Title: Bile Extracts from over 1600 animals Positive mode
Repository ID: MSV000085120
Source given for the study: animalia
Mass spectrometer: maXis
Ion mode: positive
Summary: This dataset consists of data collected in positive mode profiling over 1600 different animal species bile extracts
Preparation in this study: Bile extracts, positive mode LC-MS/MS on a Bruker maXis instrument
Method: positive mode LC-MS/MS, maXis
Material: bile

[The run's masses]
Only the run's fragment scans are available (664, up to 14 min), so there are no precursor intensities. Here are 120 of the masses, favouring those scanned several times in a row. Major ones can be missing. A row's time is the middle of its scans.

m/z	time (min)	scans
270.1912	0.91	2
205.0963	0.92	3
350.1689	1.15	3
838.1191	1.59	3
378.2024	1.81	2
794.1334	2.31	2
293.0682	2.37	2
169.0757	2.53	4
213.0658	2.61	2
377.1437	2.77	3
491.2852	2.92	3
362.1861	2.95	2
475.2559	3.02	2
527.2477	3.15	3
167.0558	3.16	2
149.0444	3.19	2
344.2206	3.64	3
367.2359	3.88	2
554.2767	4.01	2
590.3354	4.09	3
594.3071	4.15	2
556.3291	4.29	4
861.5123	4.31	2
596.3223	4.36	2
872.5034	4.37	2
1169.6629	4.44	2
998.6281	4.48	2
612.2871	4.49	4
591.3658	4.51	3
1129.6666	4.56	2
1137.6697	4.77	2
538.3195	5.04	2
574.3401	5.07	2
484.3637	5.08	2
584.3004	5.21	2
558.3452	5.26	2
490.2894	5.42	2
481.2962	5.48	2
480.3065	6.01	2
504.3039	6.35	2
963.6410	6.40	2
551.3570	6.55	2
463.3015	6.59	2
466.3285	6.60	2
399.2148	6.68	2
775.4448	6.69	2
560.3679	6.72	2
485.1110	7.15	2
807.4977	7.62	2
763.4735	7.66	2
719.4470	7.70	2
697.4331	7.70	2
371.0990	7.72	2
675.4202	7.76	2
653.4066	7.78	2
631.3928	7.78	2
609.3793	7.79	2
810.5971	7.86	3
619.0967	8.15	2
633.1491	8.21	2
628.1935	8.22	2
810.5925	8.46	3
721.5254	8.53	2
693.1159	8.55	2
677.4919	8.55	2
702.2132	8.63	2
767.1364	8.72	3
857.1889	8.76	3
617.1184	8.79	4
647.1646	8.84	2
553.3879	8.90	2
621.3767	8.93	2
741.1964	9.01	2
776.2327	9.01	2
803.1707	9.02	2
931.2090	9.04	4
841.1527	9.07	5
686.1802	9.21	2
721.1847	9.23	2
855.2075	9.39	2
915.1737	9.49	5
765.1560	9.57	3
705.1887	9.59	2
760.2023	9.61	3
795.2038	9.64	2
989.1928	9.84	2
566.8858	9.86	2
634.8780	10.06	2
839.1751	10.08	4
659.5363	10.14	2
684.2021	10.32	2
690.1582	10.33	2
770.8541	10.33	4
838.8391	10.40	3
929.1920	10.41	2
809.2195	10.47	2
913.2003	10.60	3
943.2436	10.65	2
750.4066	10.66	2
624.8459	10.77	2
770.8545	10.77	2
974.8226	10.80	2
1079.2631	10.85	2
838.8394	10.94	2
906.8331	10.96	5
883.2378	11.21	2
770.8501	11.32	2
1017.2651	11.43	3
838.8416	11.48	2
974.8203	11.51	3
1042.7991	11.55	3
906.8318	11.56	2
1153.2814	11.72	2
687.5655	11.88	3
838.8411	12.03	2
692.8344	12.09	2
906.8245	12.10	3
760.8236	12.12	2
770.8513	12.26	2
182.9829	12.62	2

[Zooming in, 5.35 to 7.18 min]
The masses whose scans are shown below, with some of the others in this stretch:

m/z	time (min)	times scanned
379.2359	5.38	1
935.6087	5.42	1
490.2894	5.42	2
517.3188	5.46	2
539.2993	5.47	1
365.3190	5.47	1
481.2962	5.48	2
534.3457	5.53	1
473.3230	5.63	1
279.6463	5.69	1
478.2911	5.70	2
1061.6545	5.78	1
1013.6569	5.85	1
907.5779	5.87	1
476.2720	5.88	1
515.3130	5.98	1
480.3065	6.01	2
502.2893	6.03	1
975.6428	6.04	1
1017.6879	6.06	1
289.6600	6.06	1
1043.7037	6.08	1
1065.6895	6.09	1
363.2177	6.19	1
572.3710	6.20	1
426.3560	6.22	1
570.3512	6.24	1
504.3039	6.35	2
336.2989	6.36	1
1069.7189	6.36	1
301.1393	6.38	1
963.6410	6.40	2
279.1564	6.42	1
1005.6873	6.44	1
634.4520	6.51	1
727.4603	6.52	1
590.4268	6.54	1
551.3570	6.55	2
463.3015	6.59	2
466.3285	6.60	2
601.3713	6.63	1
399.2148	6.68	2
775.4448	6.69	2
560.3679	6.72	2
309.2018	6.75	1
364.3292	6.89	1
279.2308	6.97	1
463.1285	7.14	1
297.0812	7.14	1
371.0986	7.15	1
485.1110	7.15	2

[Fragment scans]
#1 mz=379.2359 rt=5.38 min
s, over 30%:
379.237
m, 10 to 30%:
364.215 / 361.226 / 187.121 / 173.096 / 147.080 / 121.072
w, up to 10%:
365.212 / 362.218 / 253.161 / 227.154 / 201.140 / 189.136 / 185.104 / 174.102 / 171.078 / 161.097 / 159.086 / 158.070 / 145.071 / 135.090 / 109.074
Best ion formula, uncertain: C24H31N2O2+. (p = 0.67). Likely class: Steroids and steroid derivatives.
Peaks:
379.237 C24H31N2O2+ (precursor)
361.226 C24H29N2O+ (loss of H2O)
227.154 C15H19N2+
201.140 C13H17N2+
187.121 C12H15N2+
173.096 C12H13O+
147.080 C10H11O+
135.090 C8H11N2+
109.074 C6H9N2+

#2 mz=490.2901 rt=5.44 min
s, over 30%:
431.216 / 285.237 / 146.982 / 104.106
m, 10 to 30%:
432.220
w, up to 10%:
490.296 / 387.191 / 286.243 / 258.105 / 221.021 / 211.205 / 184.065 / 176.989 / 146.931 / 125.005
Lipid LPC 14:0 (C22H46NO7P, [M+Na]+); chains and positions are not fixed. (p = 0.93).
Peaks:
431.216 C19H37NaO7P+ (loss of C3H9N)
387.191 C17H33NaO6P+
211.205 C14H27O+
146.982 C2H5NaO4P+
104.106 C5H14NO+

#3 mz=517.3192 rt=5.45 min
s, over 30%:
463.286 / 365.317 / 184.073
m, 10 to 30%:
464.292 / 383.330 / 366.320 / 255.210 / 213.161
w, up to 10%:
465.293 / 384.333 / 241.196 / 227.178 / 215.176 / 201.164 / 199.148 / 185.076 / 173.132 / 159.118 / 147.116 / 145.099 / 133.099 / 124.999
Level 4: C27H48O7S | [M+H]+.
Peaks:
463.286 C27H43O4S+ (loss of 3 H2O)
383.330 C24H47OS+
255.210 C19H27+
227.178 C17H23+
213.161 C16H21+
201.164 C15H21+
199.148 C15H19+
173.132 C13H17+
147.116 C11H15+

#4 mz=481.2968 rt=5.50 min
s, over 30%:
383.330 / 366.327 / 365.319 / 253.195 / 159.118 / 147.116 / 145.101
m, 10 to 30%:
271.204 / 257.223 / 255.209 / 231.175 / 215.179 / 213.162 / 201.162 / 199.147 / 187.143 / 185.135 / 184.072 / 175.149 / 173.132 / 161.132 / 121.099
Comes out with scan 3, and the two masses fit one molecule, C27H48O7S, as [M+H]+ there and [M+H-2H2O]+ here. The ion is then C27H45O5S+.
Peaks:
383.330 C27H43O+ (loss of H2O4S)
255.209 C19H27+
253.195 C19H25+
215.179 C16H23+
213.162 C16H21+
201.162 C15H21+
199.147 C15H19+
185.135 C11H21S+
175.149 C13H19+
173.132 C13H17+
161.132 C12H17+
147.116 C11H15+
145.101 C11H13+

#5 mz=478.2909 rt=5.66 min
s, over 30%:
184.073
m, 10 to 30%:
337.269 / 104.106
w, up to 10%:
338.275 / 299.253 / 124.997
Ion formula C23H45NO7P+; adduct and structure open. (p = 1.00). Likely class: Glycerophospholipids.
Peaks:
184.073 C5H15NO4P+
104.106 C5H14NO+

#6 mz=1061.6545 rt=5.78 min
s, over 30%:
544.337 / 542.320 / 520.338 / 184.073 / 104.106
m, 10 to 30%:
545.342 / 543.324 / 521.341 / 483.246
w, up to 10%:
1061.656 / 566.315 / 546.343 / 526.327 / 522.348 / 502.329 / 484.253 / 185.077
Best ion formula, uncertain: C52H100N2NaO14P2+. Much of the strong signal is not assigned to this ion.

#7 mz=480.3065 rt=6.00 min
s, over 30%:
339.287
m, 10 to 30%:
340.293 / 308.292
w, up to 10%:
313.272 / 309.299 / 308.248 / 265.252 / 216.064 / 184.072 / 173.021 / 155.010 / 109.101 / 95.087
lysophosphatidylethanolamine; LPE 18:1; C23H46NO7P; [M+H]+. Double-bond position and branching are not determined.
Peaks:
339.287 C21H39O3+
313.272 C19H37O3+
308.292 C20H38NO+
265.252 C18H33O+
155.010 C3H8O5P+

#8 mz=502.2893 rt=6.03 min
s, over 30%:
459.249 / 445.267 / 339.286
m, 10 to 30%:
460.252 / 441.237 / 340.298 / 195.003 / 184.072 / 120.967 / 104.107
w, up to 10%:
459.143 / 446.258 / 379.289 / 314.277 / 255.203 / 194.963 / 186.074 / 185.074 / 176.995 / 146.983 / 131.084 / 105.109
Comes out with scan 7, and the two masses fit one molecule, C23H46NO7P, as [M+H]+ there and [M+Na]+ here. So this ion is probably C23H46NNaO7P+.
Peaks:
459.249 C21H41NaO7P+ (loss of C2H5N)
441.237 C21H39NaO6P+ (loss of C2H7NO)
195.003 C3H9NaO6P+
131.084 C10H11+
120.967 C2H2O4P+
104.107 C5H14NO+

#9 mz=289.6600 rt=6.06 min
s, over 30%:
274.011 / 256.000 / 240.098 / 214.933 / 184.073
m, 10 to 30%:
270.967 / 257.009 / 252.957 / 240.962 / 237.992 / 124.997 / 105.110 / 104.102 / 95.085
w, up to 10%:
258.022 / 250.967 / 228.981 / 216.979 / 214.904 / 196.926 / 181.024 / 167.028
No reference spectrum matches. Formula: undetermined.

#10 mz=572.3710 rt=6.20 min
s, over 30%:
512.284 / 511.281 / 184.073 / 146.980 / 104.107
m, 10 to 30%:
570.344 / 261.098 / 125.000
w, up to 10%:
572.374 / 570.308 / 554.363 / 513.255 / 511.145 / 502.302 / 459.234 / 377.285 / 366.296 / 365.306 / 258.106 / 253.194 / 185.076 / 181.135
Likely the lipid LPC 22:4 (C30H54NO7P, [M+H]+). (p = 0.81).
Peaks:
572.374 C30H55NO7P+ (precursor)
554.363 C30H53NO6P+ (loss of H2O)
377.285 C27H37O+
365.306 C23H41O3+
253.194 C19H25+
184.073 C5H15NO4P+
125.000 C2H6O4P+
104.107 C5H14NO+

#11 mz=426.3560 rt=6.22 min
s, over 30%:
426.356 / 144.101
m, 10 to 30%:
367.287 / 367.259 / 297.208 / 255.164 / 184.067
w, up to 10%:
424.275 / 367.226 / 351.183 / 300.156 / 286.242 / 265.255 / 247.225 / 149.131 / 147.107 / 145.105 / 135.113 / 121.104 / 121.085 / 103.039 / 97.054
Best ion formula, uncertain: C25H48NO4+.

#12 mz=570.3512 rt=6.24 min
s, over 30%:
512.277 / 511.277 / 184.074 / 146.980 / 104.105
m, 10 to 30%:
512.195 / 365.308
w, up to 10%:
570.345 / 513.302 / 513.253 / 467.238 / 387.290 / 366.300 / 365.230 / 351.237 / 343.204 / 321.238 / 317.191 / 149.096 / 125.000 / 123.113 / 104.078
Tentatively the lipid LPC 20:2 (C28H54NO7P, [M+Na]+). (p = 0.50).
Peaks:
570.345 C28H54NNaO7P+ (precursor)
512.277 C24H44NNaO7P+ (loss of C4H10)
511.277 C25H45NaO7P+ (loss of C3H9N)
387.290 C25H39O3+
343.204 C18H32O4P+
321.238 C18H34NaO3+
149.096 C10H13O+
146.980 C2H5NaO4P+

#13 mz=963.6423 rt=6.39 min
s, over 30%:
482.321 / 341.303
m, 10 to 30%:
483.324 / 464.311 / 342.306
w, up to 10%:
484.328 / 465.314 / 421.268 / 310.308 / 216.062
Ion formula C46H97N2O14P2+; adduct and structure open. (p = 0.95). Likely class: Glycerophospholipids.
Peaks:
341.303 C21H41O3+
310.308 C20H40NO+
216.062 C5H15NO6P+

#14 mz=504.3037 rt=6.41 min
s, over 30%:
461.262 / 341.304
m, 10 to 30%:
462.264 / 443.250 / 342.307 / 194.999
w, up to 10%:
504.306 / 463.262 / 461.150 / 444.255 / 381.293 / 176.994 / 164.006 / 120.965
[M+Na]+ of C23H48NO7P. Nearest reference: LPE 18:0; the fit is partial. The spectrum gives chain length, not branching or attachment site. (lysophosphatidylethanolamine).
Peaks:
504.306 C23H48NNaO7P+ (precursor)
461.262 C21H43NaO7P+ (loss of C2H5N)
443.250 C21H41NaO6P+ (loss of C2H7NO)
341.304 C21H41O3+

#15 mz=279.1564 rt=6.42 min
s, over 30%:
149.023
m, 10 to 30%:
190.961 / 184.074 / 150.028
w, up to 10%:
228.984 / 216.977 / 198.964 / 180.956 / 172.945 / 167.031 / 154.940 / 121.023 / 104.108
Ion C16H23O4+, likely [M+H]+ of C16H22O4; structure open. (p = 0.77). Likely class: Benzene and substituted derivatives.
Peaks:
149.023 C8H5O3+

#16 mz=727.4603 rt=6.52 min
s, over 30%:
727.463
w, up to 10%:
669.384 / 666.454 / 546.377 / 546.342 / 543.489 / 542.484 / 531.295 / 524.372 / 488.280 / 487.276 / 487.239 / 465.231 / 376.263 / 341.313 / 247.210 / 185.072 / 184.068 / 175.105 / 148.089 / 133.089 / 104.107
Best ion formula, uncertain: C37H68NaO12+. This ion alone may not settle the call. (p = 0.61).
Peaks:
727.463 C37H68NaO12+ (precursor)
669.384 C33H58NaO12+ (loss of C4H10)
487.276 C21H43O12+

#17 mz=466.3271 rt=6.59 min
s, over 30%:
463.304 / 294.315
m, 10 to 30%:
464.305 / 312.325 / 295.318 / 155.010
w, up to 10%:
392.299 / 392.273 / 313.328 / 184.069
Ion C23H49NO6P+, likely [M+H]+ of C23H48NO6P; structure open. (p = 0.94). Likely class: Glycerophospholipids.
Chance of each structure for C23H48NO6P [M+H]+:
CCCCCCCCC=CCCCCCCCCNCCOP(=O)(O)OCC(O)CO (in silico): 9%
other: 91%
Peaks:
312.325 C20H42NO+
294.315 C20H40N+
155.010 C3H8O5P+

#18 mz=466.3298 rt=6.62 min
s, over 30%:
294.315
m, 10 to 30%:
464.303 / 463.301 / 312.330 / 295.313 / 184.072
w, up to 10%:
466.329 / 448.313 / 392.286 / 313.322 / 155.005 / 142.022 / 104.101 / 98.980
Ion C23H49NO6P+, likely [M+H]+ of C23H48NO6P; structure open. A better scan would help confirm this. (p = 0.86).
Peaks:
466.329 C23H49NO6P+ (precursor)
294.315 C20H40N+
184.072 C5H15NO4P+

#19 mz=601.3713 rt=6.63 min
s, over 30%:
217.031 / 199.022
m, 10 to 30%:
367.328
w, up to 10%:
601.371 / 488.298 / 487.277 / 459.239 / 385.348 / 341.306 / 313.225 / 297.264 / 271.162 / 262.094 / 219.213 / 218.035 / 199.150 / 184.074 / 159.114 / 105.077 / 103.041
Ion C33H54NaO8+, likely [M+Na]+ of C33H54O8; structure open. (p = 0.88). Likely class: Steroids and steroid derivatives.
Peaks:
601.371 C33H54NaO8+ (precursor)
385.348 C27H45O+
217.031 C6H10NaO7+

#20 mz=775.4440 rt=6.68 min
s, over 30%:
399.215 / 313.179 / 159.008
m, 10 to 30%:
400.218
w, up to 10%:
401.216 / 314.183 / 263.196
Best ion formula, uncertain: C38H72NaO10S2+. This ion alone may not settle the call. (p = 0.60).
Peaks:
263.196 C15H28NaO2+

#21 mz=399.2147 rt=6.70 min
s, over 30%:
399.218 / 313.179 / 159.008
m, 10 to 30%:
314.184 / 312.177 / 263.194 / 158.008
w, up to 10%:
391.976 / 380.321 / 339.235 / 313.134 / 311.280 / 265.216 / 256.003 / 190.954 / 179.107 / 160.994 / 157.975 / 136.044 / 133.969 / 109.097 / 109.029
Ion C19H36NaO5S+, likely [M+Na]+ of C19H36O5S; structure open. (p = 0.78). Likely class: Carboxylic acids and derivatives. This ion alone may not settle the call.
Peaks:
399.218 C19H36NaO5S+ (precursor)
265.216 C17H29O2+
179.107 C11H15O2+
109.029 C6H5O2+

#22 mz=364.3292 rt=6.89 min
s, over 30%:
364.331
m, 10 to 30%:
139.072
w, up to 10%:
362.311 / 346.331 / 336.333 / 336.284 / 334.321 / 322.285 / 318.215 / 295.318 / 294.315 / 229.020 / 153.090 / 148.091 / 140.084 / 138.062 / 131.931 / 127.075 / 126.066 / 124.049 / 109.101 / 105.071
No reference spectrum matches. Formula: undetermined. Precursor loses CO to 336.333. By mass alone: 109.101 C8H13+, 105.071 C8H9+.

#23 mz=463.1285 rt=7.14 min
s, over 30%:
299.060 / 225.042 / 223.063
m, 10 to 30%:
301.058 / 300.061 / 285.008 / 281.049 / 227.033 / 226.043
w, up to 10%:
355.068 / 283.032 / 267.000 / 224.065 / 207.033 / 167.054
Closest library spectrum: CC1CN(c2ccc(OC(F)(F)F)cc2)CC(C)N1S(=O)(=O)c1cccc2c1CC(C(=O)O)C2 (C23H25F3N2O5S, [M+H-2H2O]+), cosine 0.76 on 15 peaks; too weak to name it. Formula: undetermined.

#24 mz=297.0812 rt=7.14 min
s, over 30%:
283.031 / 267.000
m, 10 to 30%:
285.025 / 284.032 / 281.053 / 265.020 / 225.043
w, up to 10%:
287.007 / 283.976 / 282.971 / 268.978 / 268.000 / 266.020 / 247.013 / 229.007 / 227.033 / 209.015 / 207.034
Likely siloxane background ion. (p = 0.75)

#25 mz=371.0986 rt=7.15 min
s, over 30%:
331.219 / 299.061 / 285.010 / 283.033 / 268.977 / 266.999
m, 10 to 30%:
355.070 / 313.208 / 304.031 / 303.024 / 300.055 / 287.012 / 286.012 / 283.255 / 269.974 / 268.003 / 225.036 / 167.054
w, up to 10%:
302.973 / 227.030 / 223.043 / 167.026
Likely siloxane background ion. (p = 0.95)

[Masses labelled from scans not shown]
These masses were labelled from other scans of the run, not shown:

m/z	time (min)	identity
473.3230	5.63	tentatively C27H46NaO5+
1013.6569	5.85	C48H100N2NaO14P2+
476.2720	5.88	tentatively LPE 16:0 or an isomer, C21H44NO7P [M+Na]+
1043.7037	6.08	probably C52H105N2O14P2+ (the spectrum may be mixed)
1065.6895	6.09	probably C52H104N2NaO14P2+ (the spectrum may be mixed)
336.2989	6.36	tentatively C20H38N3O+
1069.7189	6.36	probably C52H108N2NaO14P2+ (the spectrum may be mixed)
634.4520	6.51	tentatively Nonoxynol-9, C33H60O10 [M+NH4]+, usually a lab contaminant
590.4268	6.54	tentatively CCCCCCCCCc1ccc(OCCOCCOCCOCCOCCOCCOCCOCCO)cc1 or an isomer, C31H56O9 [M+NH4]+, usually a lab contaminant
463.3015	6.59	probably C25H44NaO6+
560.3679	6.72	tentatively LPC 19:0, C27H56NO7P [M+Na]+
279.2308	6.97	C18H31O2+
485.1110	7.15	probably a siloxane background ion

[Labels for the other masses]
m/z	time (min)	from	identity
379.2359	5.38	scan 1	tentatively C24H31N2O2+
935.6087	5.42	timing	probably [2M+H]+ of the molecule that gives 490.2894 (LPC 14:0)
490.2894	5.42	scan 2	LPC 14:0, C22H46NO7P [M+Na]+
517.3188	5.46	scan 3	probably C27H48O7S [M+H]+
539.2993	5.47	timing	probably [M+Na]+ of the molecule that gives 517.3188 (C27H48O7S)
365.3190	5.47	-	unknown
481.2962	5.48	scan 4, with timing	probably [M+H-2H2O]+ of the molecule that gives 517.3188 (C27H48O7S)
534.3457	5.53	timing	probably [M+NH4]+ of the molecule that gives 517.3188 (C27H48O7S)
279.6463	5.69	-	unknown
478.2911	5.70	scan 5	C23H45NO7P+
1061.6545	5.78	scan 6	tentatively C52H100N2NaO14P2+ (the spectrum may be mixed)
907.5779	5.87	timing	probably [2M+H]+ of the molecule that gives 476.2720 (tentatively LPE 16:0 or an isomer)
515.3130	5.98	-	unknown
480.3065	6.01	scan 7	LPE 18:1, C23H46NO7P [M+H]+
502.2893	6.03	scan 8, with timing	probably [M+Na]+ of the molecule that gives 480.3065 (LPE 18:1)
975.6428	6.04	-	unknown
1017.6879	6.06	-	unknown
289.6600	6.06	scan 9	unknown
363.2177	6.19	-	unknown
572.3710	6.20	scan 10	likely LPC 22:4, C30H54NO7P [M+H]+
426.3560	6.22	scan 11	tentatively C25H48NO4+
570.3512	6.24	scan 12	tentatively LPC 20:2, C28H54NO7P [M+Na]+
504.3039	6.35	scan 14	tentatively LPE 18:0 or an isomer, C23H48NO7P [M+Na]+
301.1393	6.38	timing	probably [M+Na]+ of the molecule that gives 279.1564 (C16H22O4)
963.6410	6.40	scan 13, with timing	probably [2M+H]+ of the molecule that gives 504.3039 (tentatively LPE 18:0 or an isomer)
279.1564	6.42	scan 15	probably C16H22O4 [M+H]+
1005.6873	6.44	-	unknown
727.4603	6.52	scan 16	tentatively C37H68NaO12+
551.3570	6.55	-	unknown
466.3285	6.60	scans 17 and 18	probably C23H48NO6P [M+H]+
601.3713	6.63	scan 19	probably C33H54O8 [M+Na]+
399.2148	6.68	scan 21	probably C19H36O5S [M+Na]+
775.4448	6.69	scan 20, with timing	probably [2M+Na]+ of the molecule that gives 399.2148 (C19H36O5S)
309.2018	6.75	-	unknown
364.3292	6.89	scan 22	unknown
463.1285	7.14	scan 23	unknown
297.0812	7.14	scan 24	probably a siloxane background ion
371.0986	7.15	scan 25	probably a siloxane background ion

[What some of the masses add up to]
- At 5.42 min, 2 masses probably come from one molecule, LPC 14:0 (C22H46NO7P): 490.2894 [M+Na]+ and 935.6087 [2M+H]+.
- At 5.46 min, 4 masses probably come from one molecule, C27H48O7S: 517.3188 [M+H]+, 539.2993 [M+Na]+, 534.3457 [M+NH4]+ and 481.2962 [M+H-2H2O]+.
- At 5.88 min, 2 masses probably come from one molecule, tentatively LPE 16:0 or an isomer (C21H44NO7P): 476.2720 [M+Na]+ and 907.5779 [2M+H]+.
- At 6.01 min, 2 masses probably come from one molecule, LPE 18:1 (C23H46NO7P): 480.3065 [M+H]+ and 502.2893 [M+Na]+.
- At 6.35 min, 2 masses probably come from one molecule, tentatively LPE 18:0 or an isomer (C23H48NO7P): 504.3039 [M+Na]+ and 963.6410 [2M+H]+.
- At 6.42 min, 2 masses probably come from one molecule, C16H22O4: 279.1564 [M+H]+ and 301.1393 [M+Na]+.
- At 6.68 min, 2 masses probably come from one molecule, C19H36O5S: 399.2148 [M+Na]+ and 775.4448 [2M+Na]+.